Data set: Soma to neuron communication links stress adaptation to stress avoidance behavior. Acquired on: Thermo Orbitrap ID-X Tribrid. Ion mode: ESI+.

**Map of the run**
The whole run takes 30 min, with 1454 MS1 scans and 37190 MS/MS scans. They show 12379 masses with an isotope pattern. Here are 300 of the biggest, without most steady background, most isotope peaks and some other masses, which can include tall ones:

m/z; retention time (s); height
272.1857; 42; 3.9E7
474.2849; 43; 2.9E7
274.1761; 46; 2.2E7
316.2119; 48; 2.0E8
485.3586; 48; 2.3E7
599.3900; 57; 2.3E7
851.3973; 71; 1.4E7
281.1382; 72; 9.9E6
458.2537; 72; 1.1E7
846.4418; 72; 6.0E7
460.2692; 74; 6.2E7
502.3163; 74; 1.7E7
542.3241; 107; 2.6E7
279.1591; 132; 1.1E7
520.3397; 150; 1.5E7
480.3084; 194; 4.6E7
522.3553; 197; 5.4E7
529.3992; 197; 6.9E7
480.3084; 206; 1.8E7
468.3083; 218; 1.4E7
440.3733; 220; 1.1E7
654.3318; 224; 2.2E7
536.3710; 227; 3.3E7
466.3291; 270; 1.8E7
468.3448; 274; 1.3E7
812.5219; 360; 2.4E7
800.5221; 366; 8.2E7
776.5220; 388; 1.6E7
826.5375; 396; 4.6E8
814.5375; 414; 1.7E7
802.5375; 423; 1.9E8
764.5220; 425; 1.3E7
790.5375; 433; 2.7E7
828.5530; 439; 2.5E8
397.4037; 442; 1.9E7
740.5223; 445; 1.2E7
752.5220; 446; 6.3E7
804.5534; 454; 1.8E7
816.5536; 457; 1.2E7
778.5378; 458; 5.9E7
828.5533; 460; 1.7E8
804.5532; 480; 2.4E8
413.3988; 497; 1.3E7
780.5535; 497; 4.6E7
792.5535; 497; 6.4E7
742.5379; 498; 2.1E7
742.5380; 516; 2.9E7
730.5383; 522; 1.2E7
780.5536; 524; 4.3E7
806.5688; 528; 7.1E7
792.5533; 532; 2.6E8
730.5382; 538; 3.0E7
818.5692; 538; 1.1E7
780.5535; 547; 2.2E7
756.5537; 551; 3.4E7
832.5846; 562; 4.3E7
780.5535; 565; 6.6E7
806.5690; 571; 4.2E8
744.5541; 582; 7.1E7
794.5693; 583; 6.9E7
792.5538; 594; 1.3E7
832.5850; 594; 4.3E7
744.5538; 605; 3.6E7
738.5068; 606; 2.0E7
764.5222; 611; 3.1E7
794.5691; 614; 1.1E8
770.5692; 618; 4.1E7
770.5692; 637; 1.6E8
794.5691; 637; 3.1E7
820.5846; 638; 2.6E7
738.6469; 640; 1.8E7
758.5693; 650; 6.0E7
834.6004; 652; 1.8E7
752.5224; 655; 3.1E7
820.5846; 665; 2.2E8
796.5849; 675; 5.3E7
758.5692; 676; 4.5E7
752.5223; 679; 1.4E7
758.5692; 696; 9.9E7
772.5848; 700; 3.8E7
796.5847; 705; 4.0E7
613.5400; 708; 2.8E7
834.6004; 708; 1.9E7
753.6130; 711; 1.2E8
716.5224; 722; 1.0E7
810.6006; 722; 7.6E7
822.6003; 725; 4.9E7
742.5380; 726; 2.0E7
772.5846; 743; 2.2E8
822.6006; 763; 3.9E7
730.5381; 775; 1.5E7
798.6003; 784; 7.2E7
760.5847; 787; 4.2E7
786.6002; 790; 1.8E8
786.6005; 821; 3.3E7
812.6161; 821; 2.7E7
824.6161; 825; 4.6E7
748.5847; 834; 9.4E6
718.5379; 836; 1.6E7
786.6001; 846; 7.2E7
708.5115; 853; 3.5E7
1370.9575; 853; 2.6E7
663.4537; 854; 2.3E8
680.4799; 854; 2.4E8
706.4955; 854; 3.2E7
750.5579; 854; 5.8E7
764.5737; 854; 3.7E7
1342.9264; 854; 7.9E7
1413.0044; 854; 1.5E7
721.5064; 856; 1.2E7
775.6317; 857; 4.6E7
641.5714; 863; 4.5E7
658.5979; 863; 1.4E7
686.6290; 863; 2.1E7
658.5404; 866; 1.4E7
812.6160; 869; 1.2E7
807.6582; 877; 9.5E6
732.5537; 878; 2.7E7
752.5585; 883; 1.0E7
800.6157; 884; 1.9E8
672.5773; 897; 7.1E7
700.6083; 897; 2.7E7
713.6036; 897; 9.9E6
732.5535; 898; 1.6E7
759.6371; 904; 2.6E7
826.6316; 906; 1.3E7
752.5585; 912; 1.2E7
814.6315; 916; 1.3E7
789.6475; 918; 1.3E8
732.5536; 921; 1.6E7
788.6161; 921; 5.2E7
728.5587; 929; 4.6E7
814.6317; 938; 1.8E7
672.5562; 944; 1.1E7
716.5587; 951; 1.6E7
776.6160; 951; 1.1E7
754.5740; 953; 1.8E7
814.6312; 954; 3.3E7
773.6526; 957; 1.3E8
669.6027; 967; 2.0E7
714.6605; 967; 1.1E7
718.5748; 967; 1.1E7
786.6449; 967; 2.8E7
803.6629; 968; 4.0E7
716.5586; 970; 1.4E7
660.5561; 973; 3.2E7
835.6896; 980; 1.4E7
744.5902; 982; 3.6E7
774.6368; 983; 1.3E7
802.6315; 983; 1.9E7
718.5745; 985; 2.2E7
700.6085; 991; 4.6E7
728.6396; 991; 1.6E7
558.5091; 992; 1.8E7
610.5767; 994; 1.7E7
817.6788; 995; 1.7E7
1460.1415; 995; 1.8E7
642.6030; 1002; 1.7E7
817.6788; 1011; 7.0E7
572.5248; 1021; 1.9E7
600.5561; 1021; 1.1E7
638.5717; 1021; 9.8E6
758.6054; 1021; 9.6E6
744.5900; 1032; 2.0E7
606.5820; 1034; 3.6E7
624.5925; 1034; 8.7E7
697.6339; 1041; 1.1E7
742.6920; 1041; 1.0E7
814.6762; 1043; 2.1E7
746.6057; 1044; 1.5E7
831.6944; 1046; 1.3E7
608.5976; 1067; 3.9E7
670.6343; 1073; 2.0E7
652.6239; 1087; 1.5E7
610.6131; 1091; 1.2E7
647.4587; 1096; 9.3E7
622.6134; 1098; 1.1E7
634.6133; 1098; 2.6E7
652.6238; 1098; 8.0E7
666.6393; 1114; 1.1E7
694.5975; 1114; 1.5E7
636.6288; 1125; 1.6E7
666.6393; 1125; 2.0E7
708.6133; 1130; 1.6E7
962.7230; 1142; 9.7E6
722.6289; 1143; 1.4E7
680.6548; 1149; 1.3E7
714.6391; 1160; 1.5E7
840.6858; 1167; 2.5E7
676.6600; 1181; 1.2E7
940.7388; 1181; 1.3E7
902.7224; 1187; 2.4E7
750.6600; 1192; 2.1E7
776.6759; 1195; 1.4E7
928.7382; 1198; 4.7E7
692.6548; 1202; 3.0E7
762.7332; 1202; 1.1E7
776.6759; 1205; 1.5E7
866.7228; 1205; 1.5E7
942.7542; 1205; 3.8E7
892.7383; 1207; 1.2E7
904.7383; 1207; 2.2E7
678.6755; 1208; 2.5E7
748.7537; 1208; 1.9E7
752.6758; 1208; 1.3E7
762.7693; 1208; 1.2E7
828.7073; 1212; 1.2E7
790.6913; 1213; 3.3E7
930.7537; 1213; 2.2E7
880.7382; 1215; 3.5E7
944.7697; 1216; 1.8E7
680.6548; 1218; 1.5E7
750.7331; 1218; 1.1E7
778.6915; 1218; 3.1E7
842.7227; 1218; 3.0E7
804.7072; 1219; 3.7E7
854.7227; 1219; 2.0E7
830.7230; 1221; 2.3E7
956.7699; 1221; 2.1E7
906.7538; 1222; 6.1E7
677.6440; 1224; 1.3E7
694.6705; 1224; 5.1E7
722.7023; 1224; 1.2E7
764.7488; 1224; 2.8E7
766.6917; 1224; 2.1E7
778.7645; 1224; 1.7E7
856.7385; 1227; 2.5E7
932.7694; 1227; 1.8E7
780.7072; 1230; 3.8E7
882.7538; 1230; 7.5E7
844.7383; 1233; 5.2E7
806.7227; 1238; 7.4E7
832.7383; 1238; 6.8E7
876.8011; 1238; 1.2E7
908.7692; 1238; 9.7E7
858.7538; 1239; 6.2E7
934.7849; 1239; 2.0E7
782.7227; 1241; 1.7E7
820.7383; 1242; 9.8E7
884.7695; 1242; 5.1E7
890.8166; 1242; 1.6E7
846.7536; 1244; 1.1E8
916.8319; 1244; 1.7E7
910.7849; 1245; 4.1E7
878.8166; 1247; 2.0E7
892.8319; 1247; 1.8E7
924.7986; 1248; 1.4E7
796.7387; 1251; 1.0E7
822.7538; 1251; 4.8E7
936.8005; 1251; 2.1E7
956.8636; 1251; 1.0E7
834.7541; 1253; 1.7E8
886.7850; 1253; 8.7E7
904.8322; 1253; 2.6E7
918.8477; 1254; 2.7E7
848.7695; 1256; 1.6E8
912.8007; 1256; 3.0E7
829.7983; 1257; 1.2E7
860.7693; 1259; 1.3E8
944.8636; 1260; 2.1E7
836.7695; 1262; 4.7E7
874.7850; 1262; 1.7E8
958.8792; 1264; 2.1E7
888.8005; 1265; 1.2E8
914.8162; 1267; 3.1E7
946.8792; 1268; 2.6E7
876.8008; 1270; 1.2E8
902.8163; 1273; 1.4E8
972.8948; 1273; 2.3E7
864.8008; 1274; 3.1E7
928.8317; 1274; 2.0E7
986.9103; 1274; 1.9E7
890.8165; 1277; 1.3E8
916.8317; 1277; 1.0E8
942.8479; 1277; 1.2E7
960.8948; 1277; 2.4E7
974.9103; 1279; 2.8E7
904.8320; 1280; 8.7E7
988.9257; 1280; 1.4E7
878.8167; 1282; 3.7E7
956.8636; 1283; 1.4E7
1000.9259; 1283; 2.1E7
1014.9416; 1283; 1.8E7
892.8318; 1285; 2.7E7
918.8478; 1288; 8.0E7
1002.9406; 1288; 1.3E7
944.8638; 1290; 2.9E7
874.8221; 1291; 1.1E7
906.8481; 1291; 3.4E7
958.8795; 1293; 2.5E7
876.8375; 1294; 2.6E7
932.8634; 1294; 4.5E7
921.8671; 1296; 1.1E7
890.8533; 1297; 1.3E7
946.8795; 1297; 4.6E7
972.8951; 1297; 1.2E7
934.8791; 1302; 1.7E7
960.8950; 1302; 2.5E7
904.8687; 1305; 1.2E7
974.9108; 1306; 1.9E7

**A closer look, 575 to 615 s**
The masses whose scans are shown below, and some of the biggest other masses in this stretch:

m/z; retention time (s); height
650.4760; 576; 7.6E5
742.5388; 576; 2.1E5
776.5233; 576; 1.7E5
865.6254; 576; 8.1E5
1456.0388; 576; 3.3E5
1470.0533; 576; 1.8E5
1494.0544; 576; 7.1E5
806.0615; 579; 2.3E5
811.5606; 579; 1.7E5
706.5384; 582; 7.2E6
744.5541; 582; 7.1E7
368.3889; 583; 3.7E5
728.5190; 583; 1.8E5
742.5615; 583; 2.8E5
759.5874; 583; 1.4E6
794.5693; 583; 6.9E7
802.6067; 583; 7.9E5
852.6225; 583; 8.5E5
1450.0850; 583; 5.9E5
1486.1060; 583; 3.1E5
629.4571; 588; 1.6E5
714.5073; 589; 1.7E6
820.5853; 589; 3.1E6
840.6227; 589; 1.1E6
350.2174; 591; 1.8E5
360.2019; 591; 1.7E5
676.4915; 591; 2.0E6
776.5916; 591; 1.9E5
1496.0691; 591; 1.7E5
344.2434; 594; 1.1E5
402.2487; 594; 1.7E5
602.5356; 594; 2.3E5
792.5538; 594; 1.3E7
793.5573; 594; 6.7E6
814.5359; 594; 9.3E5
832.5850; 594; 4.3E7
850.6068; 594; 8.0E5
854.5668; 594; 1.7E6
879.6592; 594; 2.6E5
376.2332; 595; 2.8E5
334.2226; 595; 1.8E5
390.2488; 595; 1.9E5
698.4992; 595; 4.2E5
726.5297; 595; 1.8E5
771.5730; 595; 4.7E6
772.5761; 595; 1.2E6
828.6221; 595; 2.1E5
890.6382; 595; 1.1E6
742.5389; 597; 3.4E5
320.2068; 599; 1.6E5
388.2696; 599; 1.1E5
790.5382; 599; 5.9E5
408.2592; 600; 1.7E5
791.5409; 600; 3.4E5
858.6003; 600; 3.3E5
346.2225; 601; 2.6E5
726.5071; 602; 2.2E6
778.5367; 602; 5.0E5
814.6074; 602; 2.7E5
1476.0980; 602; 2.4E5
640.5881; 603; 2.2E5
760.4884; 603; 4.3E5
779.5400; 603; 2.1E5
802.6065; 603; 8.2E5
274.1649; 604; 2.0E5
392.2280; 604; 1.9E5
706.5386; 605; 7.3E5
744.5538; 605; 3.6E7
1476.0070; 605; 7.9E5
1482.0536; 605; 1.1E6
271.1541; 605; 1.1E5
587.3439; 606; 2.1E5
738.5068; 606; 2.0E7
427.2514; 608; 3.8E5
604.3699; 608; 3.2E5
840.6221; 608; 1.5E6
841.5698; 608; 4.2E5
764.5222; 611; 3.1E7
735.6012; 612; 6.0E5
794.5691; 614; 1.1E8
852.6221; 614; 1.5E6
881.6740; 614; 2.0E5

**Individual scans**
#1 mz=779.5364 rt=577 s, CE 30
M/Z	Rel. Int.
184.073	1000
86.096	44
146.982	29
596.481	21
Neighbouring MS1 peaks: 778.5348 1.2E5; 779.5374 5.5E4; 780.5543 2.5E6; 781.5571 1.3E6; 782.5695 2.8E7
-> Ion formula probably C42H78NNaO8P+. The selected precursor is its M+1 isotope peak. (p = 0.64)

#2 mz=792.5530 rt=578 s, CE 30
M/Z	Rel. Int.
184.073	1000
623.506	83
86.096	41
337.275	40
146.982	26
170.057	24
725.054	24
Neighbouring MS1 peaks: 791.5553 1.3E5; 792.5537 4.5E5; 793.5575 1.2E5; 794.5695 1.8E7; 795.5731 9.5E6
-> Ion formula probably C45H79NO8P+.
Peak formulas, by exact mass:
  86.096 = C5H12N+
  184.073 = C5H15NO4P+

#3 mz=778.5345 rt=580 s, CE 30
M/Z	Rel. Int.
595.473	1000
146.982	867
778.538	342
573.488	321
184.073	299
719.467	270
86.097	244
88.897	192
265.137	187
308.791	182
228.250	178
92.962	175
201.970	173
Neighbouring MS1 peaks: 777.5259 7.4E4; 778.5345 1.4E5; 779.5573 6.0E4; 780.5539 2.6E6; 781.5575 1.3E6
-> Ion formula probably C42H78NNaO8P+.

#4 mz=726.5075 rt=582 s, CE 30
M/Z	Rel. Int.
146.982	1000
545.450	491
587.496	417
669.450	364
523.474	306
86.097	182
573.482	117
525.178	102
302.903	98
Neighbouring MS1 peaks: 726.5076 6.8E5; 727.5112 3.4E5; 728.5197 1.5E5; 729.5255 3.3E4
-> Ion formula probably C40H73NO8P+.

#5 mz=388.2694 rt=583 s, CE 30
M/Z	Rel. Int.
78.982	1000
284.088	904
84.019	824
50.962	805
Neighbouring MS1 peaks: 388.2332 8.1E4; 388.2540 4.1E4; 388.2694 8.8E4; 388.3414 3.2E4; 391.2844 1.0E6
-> Ion formula probably C20H38NO6+. This scan alone may not settle the call. Some main peaks are unassigned, so the spectrum may be mixed. The spectrum may be mixed.

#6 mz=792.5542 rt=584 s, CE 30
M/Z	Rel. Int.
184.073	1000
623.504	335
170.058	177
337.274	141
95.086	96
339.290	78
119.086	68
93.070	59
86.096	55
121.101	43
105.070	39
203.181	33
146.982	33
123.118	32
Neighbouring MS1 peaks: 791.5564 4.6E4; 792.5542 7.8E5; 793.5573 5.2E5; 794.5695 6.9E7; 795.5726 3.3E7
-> Ion C45H79NO8P+, likely [M+H]+ of C45H78NO8P; structure open. (p = 0.98). Likely class: Glycerophospholipids.
Peak formulas, by exact mass:
  86.096 = C5H12N+
  93.070 = C7H9+
  95.086 = C7H11+
  119.086 = C9H11+
  121.101 = C9H13+
  170.058 = C4H13NO4P+
  184.073 = C5H15NO4P+
  337.274 = C21H37O3+
  339.290 = C21H39O3+
  623.504 = C41H67O4+
Structure candidates for C45H78NO8P [M+H]+, most likely first:
  PE-NMe2(18:2(9Z,12Z)/20:4(5Z,8Z,11Z,14Z)), CCCCCC=CCC=CCC=CCC=CCCCC(=O)OC(COC(=O)CCCCCCCC=CCC=CCCCCC)COP(=O)(O)OCCN(C)C 25%
  PE-NMe2(20:4(5Z,8Z,11Z,14Z)/18:2(9Z,12Z)), CCCCCC=CCC=CCC=CCC=CCCCC(=O)OCC(COP(=O)(O)OCCN(C)C)OC(=O)CCCCCCCC=CCC=CCCCCC 23%
  something else 52%

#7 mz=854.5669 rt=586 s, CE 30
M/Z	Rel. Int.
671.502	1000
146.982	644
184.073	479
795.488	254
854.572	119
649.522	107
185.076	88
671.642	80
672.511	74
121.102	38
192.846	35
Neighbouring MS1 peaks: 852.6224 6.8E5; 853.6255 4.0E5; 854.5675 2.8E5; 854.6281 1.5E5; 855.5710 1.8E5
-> Ion C48H82NNaO8P+, likely [M+Na]+ of C48H82NO8P; structure open. (p = 0.86). Likely class: Glycerophospholipids.
Peak formulas, by exact mass:
  146.982 = C2H5NaO4P+
  649.522 = C46H67NO+•
  854.572 = C48H82NNaO8P+ (precursor)

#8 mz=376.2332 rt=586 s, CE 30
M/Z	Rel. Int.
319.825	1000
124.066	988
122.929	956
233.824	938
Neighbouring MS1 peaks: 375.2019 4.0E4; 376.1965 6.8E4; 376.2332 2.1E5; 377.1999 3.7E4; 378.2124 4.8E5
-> Ion formula probably C18H34NO7+. This scan alone may not settle the call. Some main peaks are unassigned, so the spectrum may be mixed.

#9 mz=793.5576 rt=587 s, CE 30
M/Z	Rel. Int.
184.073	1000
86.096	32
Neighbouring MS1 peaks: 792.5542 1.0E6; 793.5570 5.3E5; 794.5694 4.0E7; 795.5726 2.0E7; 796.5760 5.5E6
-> [M+H]+ of C45H78NO8P; a weak lead is PE-NMe2(18:2(9Z,12Z)/20:4(8Z,11Z,14Z,17Z)), CCC=CCC=CCC=CCC=CCCCCCCC(=O)OC(COC(=O)CCCCCCCC=CCC=CCCCCC)COP(=O)(O)OCCN(C)C or something close to it. (p = 0.52) Likely class: Glycerophospholipids. The selected precursor is its M+1 isotope peak.

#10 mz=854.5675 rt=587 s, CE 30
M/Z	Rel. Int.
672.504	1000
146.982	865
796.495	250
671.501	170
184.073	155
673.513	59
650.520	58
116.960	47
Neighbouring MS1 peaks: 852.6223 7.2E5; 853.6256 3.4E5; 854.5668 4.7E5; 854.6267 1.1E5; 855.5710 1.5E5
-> Ion C48H82NNaO8P+, likely [M+Na]+ of C48H82NO8P; structure open. (p = 0.85). Likely class: Glycerophospholipids.
Peak formulas, by exact mass:
  146.982 = C2H5NaO4P+
  673.513 = C36H75NaO7P+

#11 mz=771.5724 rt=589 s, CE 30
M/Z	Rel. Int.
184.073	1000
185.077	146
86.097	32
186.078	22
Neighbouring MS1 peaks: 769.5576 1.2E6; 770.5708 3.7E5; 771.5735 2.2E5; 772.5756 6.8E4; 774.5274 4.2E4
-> Ion formula probably C43H81NO8P+.

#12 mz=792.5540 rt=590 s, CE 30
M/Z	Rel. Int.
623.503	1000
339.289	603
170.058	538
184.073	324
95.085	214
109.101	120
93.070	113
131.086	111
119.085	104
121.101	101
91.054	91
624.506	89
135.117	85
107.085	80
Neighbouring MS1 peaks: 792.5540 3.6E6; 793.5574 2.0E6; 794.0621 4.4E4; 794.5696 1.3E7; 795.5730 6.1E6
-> Ion C45H79NO8P+, likely [M+H]+ of C45H78NO8P; structure open. (p = 1.00). Likely class: Glycerophospholipids.
Peak formulas, by exact mass:
  91.054 = C7H7+
  93.070 = C7H9+
  95.085 = C7H11+
  107.085 = C8H11+
  109.101 = C8H13+
  119.085 = C9H11+
  121.101 = C9H13+
  131.086 = C10H11+
  135.117 = C10H15+
  170.058 = C4H13NO4P+
  184.073 = C5H15NO4P+
  339.289 = C21H39O3+
  623.503 = C41H67O4+
Structure candidates for C45H78NO8P [M+H]+, most likely first:
  PE-NMe2(20:5(5Z,8Z,11Z,14Z,17Z)/18:1(9Z)), CCC=CCC=CCC=CCC=CCC=CCCCC(=O)OCC(COP(=O)(O)OCCN(C)C)OC(=O)CCCCCCCC=CCCCCCCCC 7%
  PE-NMe2(18:1(9Z)/20:5(5Z,8Z,11Z,14Z,17Z)), CCC=CCC=CCC=CCC=CCC=CCCCC(=O)OC(COC(=O)CCCCCCCC=CCCCCCCCC)COP(=O)(O)OCCN(C)C 5%
  something else 88%

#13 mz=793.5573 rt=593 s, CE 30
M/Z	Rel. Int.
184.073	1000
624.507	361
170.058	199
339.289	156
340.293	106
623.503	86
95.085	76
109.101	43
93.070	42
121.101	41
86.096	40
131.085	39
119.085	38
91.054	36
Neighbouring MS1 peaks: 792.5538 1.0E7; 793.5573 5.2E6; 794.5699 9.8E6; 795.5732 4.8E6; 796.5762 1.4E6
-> [M+H]+ of C45H78NO8P; a weak lead is PE-NMe2(18:2(9Z,12Z)/20:4(8Z,11Z,14Z,17Z)), CCC=CCC=CCC=CCC=CCCCCCCC(=O)OC(COC(=O)CCCCCCCC=CCC=CCCCCC)COP(=O)(O)OCCN(C)C or something close to it. (p = 0.52) Likely class: Glycerophospholipids. The selected precursor is its M+1 isotope peak.

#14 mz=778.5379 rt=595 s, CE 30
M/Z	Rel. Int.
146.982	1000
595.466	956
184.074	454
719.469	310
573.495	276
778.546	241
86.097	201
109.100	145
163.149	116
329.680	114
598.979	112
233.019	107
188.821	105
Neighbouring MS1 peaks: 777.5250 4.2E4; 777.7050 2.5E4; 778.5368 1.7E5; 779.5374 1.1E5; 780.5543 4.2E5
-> Ion formula probably C42H78NNaO8P+. (p = 0.51). Likely class: Glycerophospholipids.
Peak formulas, by exact mass:
  86.097 = C5H12N+
  109.100 = C8H13+
  146.982 = C2H5NaO4P+
  233.019 = C6H11NaO6P+

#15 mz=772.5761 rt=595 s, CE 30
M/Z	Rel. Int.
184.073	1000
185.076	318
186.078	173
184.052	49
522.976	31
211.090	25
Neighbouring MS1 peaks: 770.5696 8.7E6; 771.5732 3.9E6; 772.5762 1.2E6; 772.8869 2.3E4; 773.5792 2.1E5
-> Ion formula probably C43H81NO8P+.

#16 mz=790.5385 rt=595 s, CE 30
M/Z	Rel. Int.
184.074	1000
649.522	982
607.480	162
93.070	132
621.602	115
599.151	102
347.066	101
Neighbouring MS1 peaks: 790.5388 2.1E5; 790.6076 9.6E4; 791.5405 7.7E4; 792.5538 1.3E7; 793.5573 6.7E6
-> The ion is C45H77NO8P+.

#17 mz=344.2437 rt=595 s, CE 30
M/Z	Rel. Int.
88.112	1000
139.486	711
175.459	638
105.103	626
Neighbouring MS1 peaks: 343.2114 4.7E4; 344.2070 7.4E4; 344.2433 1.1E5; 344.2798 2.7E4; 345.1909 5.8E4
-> Ion formula probably C18H34NO5+. This scan alone may not settle the call. Some main peaks are unassigned, so the spectrum may be mixed. The spectrum may be mixed.

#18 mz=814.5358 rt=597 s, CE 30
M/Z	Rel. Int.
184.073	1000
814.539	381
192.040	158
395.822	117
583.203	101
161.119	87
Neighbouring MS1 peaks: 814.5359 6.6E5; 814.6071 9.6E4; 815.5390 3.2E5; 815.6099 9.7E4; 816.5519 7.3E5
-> The ion is C45H78NNaO8P+. (p = 0.98) Likely class: Glycerophospholipids. This ion alone may not settle the call.

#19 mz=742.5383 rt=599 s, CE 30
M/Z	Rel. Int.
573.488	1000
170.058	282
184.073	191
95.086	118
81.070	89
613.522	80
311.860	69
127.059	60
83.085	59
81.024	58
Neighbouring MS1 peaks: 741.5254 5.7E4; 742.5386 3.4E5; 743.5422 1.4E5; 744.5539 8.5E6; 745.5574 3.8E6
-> Ion C41H77NO8P+, likely [M+H]+ of C41H76NO8P; structure open. (p = 0.96). Likely class: Glycerophospholipids.
Peak formulas, by exact mass:
  81.070 = C6H9+
  83.085 = C6H11+
  95.086 = C7H11+
  170.058 = C4H13NO4P+
  184.073 = C5H15NO4P+
  573.488 = C37H65O4+

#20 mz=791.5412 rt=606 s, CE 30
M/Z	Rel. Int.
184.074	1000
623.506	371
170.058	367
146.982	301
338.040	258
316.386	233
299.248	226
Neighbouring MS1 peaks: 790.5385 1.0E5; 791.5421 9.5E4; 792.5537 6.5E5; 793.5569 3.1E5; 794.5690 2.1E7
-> Ion formula probably C45H77NO8P+. The selected precursor is its M+1 isotope peak.

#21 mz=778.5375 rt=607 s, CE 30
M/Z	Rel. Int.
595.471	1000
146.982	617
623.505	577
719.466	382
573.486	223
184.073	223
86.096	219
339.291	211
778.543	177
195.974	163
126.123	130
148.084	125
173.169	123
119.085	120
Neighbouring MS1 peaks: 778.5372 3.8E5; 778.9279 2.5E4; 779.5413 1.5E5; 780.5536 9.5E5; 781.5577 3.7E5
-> Probably PC 34:3, C42H78NO8P, as [M+Na]+. This ion alone may not settle the call. (p = 0.85).
Peak formulas, by exact mass:
  86.096 = C5H12N+
  119.085 = C9H11+
  146.982 = C2H5NaO4P+
  339.291 = C24H37N+•
  595.471 = C39H63O4+
  778.543 = C42H78NNaO8P+ (precursor)

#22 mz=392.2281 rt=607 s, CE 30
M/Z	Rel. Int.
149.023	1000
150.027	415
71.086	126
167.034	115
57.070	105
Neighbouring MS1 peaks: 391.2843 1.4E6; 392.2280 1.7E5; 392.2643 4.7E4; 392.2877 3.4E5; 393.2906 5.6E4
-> Ion formula probably C18H34NO8+. The call may need more than this one scan. (p = 0.69) The spectrum may be mixed.
Peak formulas, by exact mass:
  57.070 = C4H9+
  71.086 = C5H11+
  149.023 = C8H5O3+
  167.034 = C8H7O4+

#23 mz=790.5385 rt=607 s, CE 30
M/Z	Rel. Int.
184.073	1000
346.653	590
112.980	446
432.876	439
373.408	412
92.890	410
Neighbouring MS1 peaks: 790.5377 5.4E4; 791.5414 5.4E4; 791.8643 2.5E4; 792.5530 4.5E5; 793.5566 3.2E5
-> Ion formula probably C45H77NO8P+.

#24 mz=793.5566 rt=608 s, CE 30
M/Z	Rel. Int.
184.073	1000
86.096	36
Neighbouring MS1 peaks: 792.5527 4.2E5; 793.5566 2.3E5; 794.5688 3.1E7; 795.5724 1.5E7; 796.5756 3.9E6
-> [M+H]+ of C45H78NO8P; a weak lead is PE-NMe2(20:5(5Z,8Z,11Z,14Z,17Z)/18:1(11Z)), CCC=CCC=CCC=CCC=CCC=CCCCC(=O)OCC(COP(=O)(O)OCCN(C)C)OC(=O)CCCCCCCCCC=CCCCCCC or something close to it. (p = 0.52) Likely class: Glycerophospholipids. The selected precursor is its M+1 isotope peak.

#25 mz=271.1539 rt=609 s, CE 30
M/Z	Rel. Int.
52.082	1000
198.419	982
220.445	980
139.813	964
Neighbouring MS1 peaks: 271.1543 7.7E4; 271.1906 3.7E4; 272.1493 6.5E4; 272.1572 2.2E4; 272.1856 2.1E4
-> Ion formula probably C14H23O5+. This ion alone may not settle the call. Some main peaks are unassigned, so the spectrum may be mixed.

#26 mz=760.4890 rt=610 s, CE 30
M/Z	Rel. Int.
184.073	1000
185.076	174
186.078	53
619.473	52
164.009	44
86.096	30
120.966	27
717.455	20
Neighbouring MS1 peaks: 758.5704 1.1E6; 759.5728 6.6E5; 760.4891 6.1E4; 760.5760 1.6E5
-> The ion is C41H72NNaO8P+. (p = 0.91). Likely class: Glycerophospholipids.
Peak formulas, by exact mass:
  164.009 = C2H8NNaO4P+

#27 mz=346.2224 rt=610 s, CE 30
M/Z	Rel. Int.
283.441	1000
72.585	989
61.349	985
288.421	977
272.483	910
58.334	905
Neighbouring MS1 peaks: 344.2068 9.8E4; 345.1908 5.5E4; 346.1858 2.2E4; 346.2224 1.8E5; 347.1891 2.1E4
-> Ion formula probably C17H32NO6+. This scan alone may not settle the call. Some main peaks are unassigned, so the spectrum may be mixed.

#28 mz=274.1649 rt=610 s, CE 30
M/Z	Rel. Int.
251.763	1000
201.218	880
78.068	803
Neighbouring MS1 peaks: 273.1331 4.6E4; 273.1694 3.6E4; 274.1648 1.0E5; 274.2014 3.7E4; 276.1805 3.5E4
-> Ion formula probably C13H24NO5+. This scan alone may not settle the call.

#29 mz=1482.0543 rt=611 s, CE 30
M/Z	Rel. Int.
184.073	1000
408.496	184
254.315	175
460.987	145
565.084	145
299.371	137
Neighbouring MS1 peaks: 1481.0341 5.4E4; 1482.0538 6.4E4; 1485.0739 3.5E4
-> Ion formula probably C80H152N2NaO16P2+.

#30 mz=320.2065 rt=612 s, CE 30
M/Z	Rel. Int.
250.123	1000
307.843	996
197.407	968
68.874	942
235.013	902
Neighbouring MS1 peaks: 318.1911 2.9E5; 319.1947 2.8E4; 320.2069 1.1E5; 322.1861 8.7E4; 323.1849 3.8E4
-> Ion formula probably C15H30NO6+. This ion alone may not settle the call. Some main peaks are unassigned, so the spectrum may be mixed.

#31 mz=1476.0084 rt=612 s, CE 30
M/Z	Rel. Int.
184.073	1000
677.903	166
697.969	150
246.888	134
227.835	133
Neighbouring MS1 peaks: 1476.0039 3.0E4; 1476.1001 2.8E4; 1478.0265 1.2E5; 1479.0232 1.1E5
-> Probably PE 36:5, C41H72NO8P, as [2M+H]+. This ion alone may not settle the call. (p = 0.78).
Peak formulas, by exact mass:
  184.073 = C5H15NO4P+

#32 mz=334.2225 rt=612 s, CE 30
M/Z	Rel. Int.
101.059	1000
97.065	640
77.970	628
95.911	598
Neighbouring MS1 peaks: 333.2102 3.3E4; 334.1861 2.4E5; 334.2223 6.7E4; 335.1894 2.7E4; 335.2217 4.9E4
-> Ion formula probably C16H32NO6+. (p = 0.54) The spectrum may be mixed.
Peak formulas, by exact mass:
  97.065 = C6H9O+
  101.059 = C5H9O2+

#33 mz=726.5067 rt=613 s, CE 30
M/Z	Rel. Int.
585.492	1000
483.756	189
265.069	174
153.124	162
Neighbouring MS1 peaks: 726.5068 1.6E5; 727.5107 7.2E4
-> The ion is C40H73NO8P+. This scan alone may not settle the call.

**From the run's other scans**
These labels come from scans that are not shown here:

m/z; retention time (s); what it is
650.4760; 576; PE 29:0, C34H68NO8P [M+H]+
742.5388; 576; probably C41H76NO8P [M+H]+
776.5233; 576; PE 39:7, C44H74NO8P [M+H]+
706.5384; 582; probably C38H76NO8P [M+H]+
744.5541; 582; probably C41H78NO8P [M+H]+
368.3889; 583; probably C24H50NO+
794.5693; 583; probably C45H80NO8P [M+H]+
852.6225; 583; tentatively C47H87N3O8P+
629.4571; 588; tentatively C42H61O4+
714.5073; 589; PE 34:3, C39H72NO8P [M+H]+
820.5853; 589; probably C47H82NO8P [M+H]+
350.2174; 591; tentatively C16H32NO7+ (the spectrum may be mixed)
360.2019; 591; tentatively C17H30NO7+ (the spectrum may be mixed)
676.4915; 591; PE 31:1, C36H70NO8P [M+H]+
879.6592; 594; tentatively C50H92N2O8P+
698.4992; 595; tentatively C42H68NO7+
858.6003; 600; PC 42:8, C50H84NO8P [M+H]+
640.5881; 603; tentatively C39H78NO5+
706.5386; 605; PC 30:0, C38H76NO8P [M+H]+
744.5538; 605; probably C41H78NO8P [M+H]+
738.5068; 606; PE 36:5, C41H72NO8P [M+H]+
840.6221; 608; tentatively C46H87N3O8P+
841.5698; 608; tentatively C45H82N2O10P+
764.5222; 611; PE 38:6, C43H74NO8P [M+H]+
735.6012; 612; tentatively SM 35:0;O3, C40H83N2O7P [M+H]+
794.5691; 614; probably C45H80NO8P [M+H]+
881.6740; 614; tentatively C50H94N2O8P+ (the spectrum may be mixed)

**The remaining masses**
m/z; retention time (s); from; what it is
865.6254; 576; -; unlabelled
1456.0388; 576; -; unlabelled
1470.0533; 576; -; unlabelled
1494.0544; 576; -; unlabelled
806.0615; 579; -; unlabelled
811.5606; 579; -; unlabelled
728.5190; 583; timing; probably [M+Na]+ of the molecule that gives 706.5384 (C38H76NO8P)
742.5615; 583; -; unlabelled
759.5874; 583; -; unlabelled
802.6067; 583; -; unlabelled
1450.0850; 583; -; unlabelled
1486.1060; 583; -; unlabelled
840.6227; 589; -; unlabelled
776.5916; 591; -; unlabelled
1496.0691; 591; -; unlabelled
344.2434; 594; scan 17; tentatively C18H34NO5+ (the spectrum may be mixed)
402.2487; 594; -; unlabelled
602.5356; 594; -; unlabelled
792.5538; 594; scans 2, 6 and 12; probably C45H78NO8P [M+H]+
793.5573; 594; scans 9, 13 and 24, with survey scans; probably an isotope peak of 792.5538
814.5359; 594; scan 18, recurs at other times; probably C45H78NNaO8P+ (perhaps background, or a peak's tail)
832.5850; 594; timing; probably [M+H]+ of the molecule that gives 854.5668 (C48H82NO8P)
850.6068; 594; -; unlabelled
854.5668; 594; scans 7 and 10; probably C48H82NO8P [M+Na]+
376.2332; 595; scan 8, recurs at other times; tentatively C18H34NO7+ (the spectrum may be mixed) (perhaps background, or a peak's tail)
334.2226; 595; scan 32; tentatively C16H32NO6+ (the spectrum may be mixed)
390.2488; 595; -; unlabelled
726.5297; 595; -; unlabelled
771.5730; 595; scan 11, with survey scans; probably an isotope peak of 770.5695
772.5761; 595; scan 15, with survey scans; probably an isotope peak of 770.5695
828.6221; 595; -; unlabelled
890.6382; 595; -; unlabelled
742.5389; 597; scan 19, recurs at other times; probably C41H76NO8P [M+H]+ (perhaps background, or a peak's tail)
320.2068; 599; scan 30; tentatively C15H30NO6+ (the spectrum may be mixed)
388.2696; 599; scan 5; tentatively C20H38NO6+ (the spectrum may be mixed)
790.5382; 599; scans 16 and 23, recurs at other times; probably C45H77NO8P+ (perhaps background, or a peak's tail)
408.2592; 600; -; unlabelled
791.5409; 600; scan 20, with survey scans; probably an isotope peak of 790.5382
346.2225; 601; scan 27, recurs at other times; tentatively C17H32NO6+ (the spectrum may be mixed) (perhaps background, or a peak's tail)
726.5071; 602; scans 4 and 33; tentatively C40H73NO8P+
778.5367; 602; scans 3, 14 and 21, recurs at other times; likely PC 34:3, C42H78NO8P [M+Na]+ (perhaps background, or a peak's tail)
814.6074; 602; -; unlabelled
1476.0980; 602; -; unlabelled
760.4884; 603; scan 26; C41H72NNaO8P+
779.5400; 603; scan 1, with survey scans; probably an isotope peak of 778.5367
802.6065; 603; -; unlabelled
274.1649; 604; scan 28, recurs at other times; tentatively C13H24NO5+ (perhaps background, or a peak's tail)
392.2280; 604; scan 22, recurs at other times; tentatively C18H34NO8+ (the spectrum may be mixed) (perhaps background, or a peak's tail)
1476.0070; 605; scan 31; likely PE 36:5, C41H72NO8P [2M+H]+
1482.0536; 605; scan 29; tentatively C80H152N2NaO16P2+
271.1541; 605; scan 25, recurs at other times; tentatively C14H23O5+ (the spectrum may be mixed) (perhaps background, or a peak's tail)
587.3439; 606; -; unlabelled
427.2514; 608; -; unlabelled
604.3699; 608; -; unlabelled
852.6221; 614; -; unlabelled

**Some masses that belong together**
- At 582 s, 2 masses probably come from one molecule, C38H76NO8P: 706.5384 [M+H]+ and 728.5190 [M+Na]+.
- At 594 s, 2 masses probably come from one molecule, C48H82NO8P: 854.5668 [M+Na]+ and 832.5850 [M+H]+.